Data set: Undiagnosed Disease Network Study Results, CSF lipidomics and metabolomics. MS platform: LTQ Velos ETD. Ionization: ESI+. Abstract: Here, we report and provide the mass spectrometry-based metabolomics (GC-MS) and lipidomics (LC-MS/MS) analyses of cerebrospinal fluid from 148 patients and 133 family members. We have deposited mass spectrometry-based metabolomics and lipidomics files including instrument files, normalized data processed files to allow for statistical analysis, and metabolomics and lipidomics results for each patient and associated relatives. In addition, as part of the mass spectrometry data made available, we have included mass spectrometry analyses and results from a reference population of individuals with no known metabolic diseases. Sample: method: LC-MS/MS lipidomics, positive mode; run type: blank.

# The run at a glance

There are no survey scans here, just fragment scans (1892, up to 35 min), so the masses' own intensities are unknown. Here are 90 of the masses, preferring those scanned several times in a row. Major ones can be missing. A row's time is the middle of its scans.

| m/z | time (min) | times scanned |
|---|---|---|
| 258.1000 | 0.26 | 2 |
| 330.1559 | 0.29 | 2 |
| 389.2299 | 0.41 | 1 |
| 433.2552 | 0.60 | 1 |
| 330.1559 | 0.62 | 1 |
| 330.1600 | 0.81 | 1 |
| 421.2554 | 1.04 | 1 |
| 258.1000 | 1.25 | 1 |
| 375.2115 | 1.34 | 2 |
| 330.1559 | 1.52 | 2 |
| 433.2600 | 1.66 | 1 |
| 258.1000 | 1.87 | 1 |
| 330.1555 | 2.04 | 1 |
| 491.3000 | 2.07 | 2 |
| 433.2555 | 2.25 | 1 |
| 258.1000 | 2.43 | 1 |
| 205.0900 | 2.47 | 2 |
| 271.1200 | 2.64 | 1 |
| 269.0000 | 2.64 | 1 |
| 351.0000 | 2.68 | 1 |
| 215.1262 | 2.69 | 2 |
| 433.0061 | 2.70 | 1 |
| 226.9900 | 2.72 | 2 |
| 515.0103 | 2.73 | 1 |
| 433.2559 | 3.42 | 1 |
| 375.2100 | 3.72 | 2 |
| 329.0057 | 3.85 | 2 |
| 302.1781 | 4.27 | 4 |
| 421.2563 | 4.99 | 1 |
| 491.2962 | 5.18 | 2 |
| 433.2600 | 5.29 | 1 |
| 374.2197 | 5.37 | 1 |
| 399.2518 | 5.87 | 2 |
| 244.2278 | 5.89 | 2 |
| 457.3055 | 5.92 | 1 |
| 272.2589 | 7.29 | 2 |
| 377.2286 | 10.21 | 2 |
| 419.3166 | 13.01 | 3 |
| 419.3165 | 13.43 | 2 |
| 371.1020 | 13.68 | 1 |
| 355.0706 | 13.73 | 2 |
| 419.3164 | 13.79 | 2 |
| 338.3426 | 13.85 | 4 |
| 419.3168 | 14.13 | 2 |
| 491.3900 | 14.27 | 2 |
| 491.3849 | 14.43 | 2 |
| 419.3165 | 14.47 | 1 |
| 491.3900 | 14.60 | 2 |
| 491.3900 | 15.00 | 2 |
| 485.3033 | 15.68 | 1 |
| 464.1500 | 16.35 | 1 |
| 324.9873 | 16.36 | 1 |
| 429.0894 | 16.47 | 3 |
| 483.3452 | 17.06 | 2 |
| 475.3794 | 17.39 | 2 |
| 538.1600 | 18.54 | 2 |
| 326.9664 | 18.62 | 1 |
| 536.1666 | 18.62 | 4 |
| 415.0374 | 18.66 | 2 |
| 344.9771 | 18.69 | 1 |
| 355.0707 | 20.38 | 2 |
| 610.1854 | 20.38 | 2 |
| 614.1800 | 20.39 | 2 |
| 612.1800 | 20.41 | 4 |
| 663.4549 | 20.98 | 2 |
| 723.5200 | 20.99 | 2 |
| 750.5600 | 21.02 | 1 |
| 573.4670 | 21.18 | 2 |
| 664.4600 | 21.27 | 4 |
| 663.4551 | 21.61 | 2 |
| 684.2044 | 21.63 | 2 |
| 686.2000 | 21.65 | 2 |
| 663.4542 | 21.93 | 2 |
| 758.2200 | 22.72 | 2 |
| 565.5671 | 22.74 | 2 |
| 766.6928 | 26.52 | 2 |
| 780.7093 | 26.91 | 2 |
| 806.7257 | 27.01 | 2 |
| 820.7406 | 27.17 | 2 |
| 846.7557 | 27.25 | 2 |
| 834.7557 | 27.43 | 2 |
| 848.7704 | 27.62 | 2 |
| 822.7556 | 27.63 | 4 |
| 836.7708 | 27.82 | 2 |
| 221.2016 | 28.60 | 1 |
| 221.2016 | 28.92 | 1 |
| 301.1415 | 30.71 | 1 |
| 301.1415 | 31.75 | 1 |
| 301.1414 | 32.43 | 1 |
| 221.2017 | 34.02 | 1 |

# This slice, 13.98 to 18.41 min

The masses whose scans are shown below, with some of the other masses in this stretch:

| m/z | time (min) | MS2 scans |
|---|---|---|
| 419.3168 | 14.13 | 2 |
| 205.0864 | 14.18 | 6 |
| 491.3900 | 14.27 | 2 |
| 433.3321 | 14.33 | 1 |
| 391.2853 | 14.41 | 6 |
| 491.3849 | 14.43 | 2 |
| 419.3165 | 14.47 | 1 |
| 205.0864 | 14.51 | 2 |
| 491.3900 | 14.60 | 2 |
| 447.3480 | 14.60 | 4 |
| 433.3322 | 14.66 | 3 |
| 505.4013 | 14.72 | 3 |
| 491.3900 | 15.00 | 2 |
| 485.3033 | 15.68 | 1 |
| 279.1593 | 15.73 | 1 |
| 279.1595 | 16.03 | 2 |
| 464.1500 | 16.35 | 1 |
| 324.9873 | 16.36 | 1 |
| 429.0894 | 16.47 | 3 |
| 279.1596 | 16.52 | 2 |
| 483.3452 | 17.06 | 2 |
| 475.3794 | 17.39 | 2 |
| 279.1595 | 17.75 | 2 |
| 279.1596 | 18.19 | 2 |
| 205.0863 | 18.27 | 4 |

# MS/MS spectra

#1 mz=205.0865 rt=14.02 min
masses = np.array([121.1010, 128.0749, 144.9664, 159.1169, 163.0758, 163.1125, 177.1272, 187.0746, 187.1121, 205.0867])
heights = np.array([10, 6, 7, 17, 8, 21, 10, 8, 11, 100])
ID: Ion formula C12H13O3+; adduct and structure open. A better scan would help confirm this.

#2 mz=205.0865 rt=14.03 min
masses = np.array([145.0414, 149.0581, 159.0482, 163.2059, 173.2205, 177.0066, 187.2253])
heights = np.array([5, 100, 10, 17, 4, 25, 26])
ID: Best ion formula, uncertain: C12H13O3+. A better scan would help confirm this. Some main peaks are unassigned, so the spectrum may be mixed.

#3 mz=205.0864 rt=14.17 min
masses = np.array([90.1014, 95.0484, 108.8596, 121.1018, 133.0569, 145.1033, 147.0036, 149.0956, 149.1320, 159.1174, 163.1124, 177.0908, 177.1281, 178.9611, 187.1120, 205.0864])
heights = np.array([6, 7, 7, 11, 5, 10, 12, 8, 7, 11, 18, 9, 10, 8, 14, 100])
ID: Best ion formula, uncertain: C12H13O3+. A better scan would help confirm this.

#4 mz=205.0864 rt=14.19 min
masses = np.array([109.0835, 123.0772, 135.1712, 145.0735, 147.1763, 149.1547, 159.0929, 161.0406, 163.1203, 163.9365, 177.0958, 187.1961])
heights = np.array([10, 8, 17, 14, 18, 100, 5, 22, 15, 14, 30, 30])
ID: Ion formula C12H13O3+; adduct and structure open. A better scan would help confirm this. Some main peaks are unassigned, so the spectrum may be mixed.

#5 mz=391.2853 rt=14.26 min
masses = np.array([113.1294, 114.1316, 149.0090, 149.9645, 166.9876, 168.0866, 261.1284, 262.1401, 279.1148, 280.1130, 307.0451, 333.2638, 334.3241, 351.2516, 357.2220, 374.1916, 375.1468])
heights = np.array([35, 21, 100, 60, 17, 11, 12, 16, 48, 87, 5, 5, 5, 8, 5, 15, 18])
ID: Best ion formula, uncertain: C24H39O4+. A better scan would help confirm this. Some main peaks are unassigned, so the spectrum may be mixed.

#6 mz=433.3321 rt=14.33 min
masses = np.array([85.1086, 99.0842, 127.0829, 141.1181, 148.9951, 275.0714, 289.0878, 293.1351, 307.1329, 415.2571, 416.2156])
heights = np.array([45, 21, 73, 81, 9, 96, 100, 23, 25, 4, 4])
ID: Best ion formula, uncertain: C27H45O4+. A better scan would help confirm this. Some main peaks are unassigned, so the spectrum may be mixed.

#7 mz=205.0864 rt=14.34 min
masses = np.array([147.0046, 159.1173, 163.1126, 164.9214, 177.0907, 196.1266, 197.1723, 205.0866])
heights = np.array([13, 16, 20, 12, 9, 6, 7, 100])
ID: Best ion formula, uncertain: C12H13O3+. A better scan would help confirm this.

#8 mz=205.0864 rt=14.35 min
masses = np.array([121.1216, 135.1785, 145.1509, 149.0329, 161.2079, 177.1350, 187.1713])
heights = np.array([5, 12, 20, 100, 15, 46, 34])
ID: Best ion formula, uncertain: C12H13O3+. A better scan would help confirm this. Some main peaks are unassigned, so the spectrum may be mixed.

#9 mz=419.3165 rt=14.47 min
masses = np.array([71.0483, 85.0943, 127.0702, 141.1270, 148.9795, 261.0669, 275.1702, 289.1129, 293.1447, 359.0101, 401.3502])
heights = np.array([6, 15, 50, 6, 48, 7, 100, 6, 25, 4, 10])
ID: Best ion formula, uncertain: C26H43O4+. A better scan would help confirm this. Some main peaks are unassigned, so the spectrum may be mixed.

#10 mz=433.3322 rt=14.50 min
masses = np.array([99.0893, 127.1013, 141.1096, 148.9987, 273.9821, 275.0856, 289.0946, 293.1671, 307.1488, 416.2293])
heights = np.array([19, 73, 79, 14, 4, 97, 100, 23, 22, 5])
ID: Best ion formula, uncertain: C27H45O4+. A better scan would help confirm this. Some main peaks are unassigned, so the spectrum may be mixed.

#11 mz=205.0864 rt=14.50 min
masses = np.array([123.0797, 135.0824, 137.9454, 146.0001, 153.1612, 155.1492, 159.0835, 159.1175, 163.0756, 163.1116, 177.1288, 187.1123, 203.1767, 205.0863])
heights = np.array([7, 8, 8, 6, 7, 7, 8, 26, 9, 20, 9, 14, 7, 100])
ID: Best ion formula, uncertain: C12H13O3+. A better scan would help confirm this.

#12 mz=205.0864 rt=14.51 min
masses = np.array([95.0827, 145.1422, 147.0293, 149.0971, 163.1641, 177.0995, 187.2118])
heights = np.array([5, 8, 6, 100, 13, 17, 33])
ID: Best ion formula, uncertain: C12H13O3+. Confidence 0.61.
Assigned peaks: 149.0971 C10H13O+ (C2O2 lost)
Candidates for C12H12O3 [M+H]+, with the chance of each: 4-ethyl-7-methoxycoumarin, CCc1cc(=O)oc2cc(OC)ccc12 0.34 | something else 0.66

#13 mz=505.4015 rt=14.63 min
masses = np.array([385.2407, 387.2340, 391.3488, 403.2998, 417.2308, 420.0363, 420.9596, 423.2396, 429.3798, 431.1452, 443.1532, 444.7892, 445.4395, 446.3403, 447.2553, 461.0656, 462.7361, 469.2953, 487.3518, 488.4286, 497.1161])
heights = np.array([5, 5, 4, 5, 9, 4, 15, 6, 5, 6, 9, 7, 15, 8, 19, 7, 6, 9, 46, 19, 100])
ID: Best ion formula, uncertain: C30H53N2O4+. A better scan would help confirm this. Some main peaks are unassigned, so the spectrum may be mixed.

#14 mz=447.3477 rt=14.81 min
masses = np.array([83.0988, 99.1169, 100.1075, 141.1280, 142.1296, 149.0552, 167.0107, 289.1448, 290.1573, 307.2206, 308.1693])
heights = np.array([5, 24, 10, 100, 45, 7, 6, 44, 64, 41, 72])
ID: Best ion formula, uncertain: C28H47O4+. Some main peaks are unassigned, so the spectrum may be mixed.

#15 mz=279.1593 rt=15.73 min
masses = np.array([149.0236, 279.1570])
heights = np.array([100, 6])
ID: Ion C16H23O4+, likely [M+H]+ of C16H22O4; structure open. Confidence 0.98.
Assigned peaks: 279.1570 C16H23O4+ precursor | 149.0236 C8H5O3+

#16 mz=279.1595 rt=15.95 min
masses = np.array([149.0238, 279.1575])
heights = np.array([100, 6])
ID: Ion C16H23O4+, likely [M+H]+ of C16H22O4; structure open. Confidence 0.96. Likely class: Benzene and substituted derivatives.
Assigned peaks: 279.1575 C16H23O4+ precursor | 149.0238 C8H5O3+
Candidates for C16H22O4 [M+H]+, with the chance of each: Octyl hydrogen phthalate, CCCCCCCCOC(=O)c1ccccc1C(=O)O 0.21 | Diisobutyl phthalate, CC(C)COC(=O)c1ccccc1C(=O)OCC(C)C 0.06 | Dibutyl phthalate, CCCCOC(=O)c1ccccc1C(=O)OCCCC 0.06 | something else 0.67

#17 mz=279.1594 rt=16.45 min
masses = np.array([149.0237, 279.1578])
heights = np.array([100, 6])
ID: Ion C16H23O4+, likely [M+H]+ of C16H22O4; structure open. Confidence 0.96. Likely class: Benzene and substituted derivatives.
Assigned peaks: 279.1578 C16H23O4+ precursor | 149.0237 C8H5O3+
Candidates for C16H22O4 [M+H]+, with the chance of each: Octyl hydrogen phthalate, CCCCCCCCOC(=O)c1ccccc1C(=O)O 0.21 | Diisobutyl phthalate, CC(C)COC(=O)c1ccccc1C(=O)OCC(C)C 0.06 | Dibutyl phthalate, CCCCOC(=O)c1ccccc1C(=O)OCCCC 0.06 | something else 0.67

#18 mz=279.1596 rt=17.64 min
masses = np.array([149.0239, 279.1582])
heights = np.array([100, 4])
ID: Ion C16H23O4+, likely [M+H]+ of C16H22O4; structure open. Confidence 0.96.
Assigned peaks: 279.1582 C16H23O4+ precursor | 149.0239 C8H5O3+
Candidates for C16H22O4 [M+H]+, with the chance of each: Diisobutyl phthalate, CC(C)COC(=O)c1ccccc1C(=O)OCC(C)C 0.25 | Octyl hydrogen phthalate, CCCCCCCCOC(=O)c1ccccc1C(=O)O 0.06 | Dibutyl phthalate, CCCCOC(=O)c1ccccc1C(=O)OCCCC 0.06 | something else 0.63

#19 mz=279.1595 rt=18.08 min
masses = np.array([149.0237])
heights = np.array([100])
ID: Ion C16H23O4+, likely [M+H]+ of C16H22O4; structure open. Confidence 0.96.
Assigned peaks: 149.0237 C8H5O3+
Candidates for C16H22O4 [M+H]+, with the chance of each: Dibutyl phthalate, CCCCOC(=O)c1ccccc1C(=O)OCCCC 0.21 | Diisobutyl phthalate, CC(C)COC(=O)c1ccccc1C(=O)OCC(C)C 0.06 | Octyl hydrogen phthalate, CCCCCCCCOC(=O)c1ccccc1C(=O)O 0.06 | something else 0.67

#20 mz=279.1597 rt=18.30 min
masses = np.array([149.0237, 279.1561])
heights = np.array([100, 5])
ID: Ion C16H23O4+, likely [M+H]+ of C16H22O4; structure open. Confidence 0.95. Likely class: Benzene and substituted derivatives.
Assigned peaks: 149.0237 C8H5O3+
Candidates for C16H22O4 [M+H]+, with the chance of each: Diisobutyl phthalate, CC(C)COC(=O)c1ccccc1C(=O)OCC(C)C 0.25 | Octyl hydrogen phthalate, CCCCCCCCOC(=O)c1ccccc1C(=O)O 0.06 | Dibutyl phthalate, CCCCOC(=O)c1ccccc1C(=O)OCCCC 0.06 | something else 0.63

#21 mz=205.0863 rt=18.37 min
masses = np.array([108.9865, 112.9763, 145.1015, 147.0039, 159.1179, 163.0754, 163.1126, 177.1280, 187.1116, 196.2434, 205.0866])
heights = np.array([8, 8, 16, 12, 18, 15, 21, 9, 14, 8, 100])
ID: Best ion formula, uncertain: C12H13O3+. A better scan would help confirm this.

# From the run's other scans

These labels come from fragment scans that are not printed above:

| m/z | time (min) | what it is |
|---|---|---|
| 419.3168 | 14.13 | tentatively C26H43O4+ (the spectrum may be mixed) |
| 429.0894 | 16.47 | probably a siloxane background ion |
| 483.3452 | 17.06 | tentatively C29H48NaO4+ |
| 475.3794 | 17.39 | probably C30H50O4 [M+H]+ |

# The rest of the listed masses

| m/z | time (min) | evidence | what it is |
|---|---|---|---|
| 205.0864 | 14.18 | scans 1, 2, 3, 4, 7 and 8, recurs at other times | probably C12H13O3+ (perhaps background, or a peak's tail) |
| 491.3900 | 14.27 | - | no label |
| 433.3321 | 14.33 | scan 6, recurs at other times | tentatively C27H45O4+ (the spectrum may be mixed) (perhaps background, or a peak's tail) |
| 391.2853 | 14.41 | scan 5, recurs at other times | tentatively C24H39O4+ (the spectrum may be mixed) (perhaps background, or a peak's tail) |
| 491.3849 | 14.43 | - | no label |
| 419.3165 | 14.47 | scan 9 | tentatively C26H43O4+ (the spectrum may be mixed) |
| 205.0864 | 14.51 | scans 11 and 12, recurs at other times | tentatively C12H13O3+ (perhaps background, or a peak's tail) |
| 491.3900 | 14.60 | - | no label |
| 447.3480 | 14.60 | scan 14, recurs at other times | tentatively C28H47O4+ (the spectrum may be mixed) (perhaps background, or a peak's tail) |
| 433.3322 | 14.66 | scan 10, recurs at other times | tentatively C27H45O4+ (the spectrum may be mixed) (perhaps background, or a peak's tail) |
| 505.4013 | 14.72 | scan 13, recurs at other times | tentatively C30H53N2O4+ (the spectrum may be mixed) (perhaps background, or a peak's tail) |
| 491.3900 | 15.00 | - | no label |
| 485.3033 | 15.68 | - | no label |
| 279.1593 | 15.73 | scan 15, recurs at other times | probably C16H22O4 [M+H]+ (perhaps background, or a peak's tail) |
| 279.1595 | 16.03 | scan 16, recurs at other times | probably C16H22O4 [M+H]+ (perhaps background, or a peak's tail) |
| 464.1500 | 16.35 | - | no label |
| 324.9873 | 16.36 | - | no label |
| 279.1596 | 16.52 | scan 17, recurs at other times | probably C16H22O4 [M+H]+ (perhaps background, or a peak's tail) |
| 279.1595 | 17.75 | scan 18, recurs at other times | probably C16H22O4 [M+H]+ (perhaps background, or a peak's tail) |
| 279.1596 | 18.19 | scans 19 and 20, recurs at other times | probably C16H22O4 [M+H]+ (perhaps background, or a peak's tail) |
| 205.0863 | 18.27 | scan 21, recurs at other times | tentatively C12H13O3+ (perhaps background, or a peak's tail) |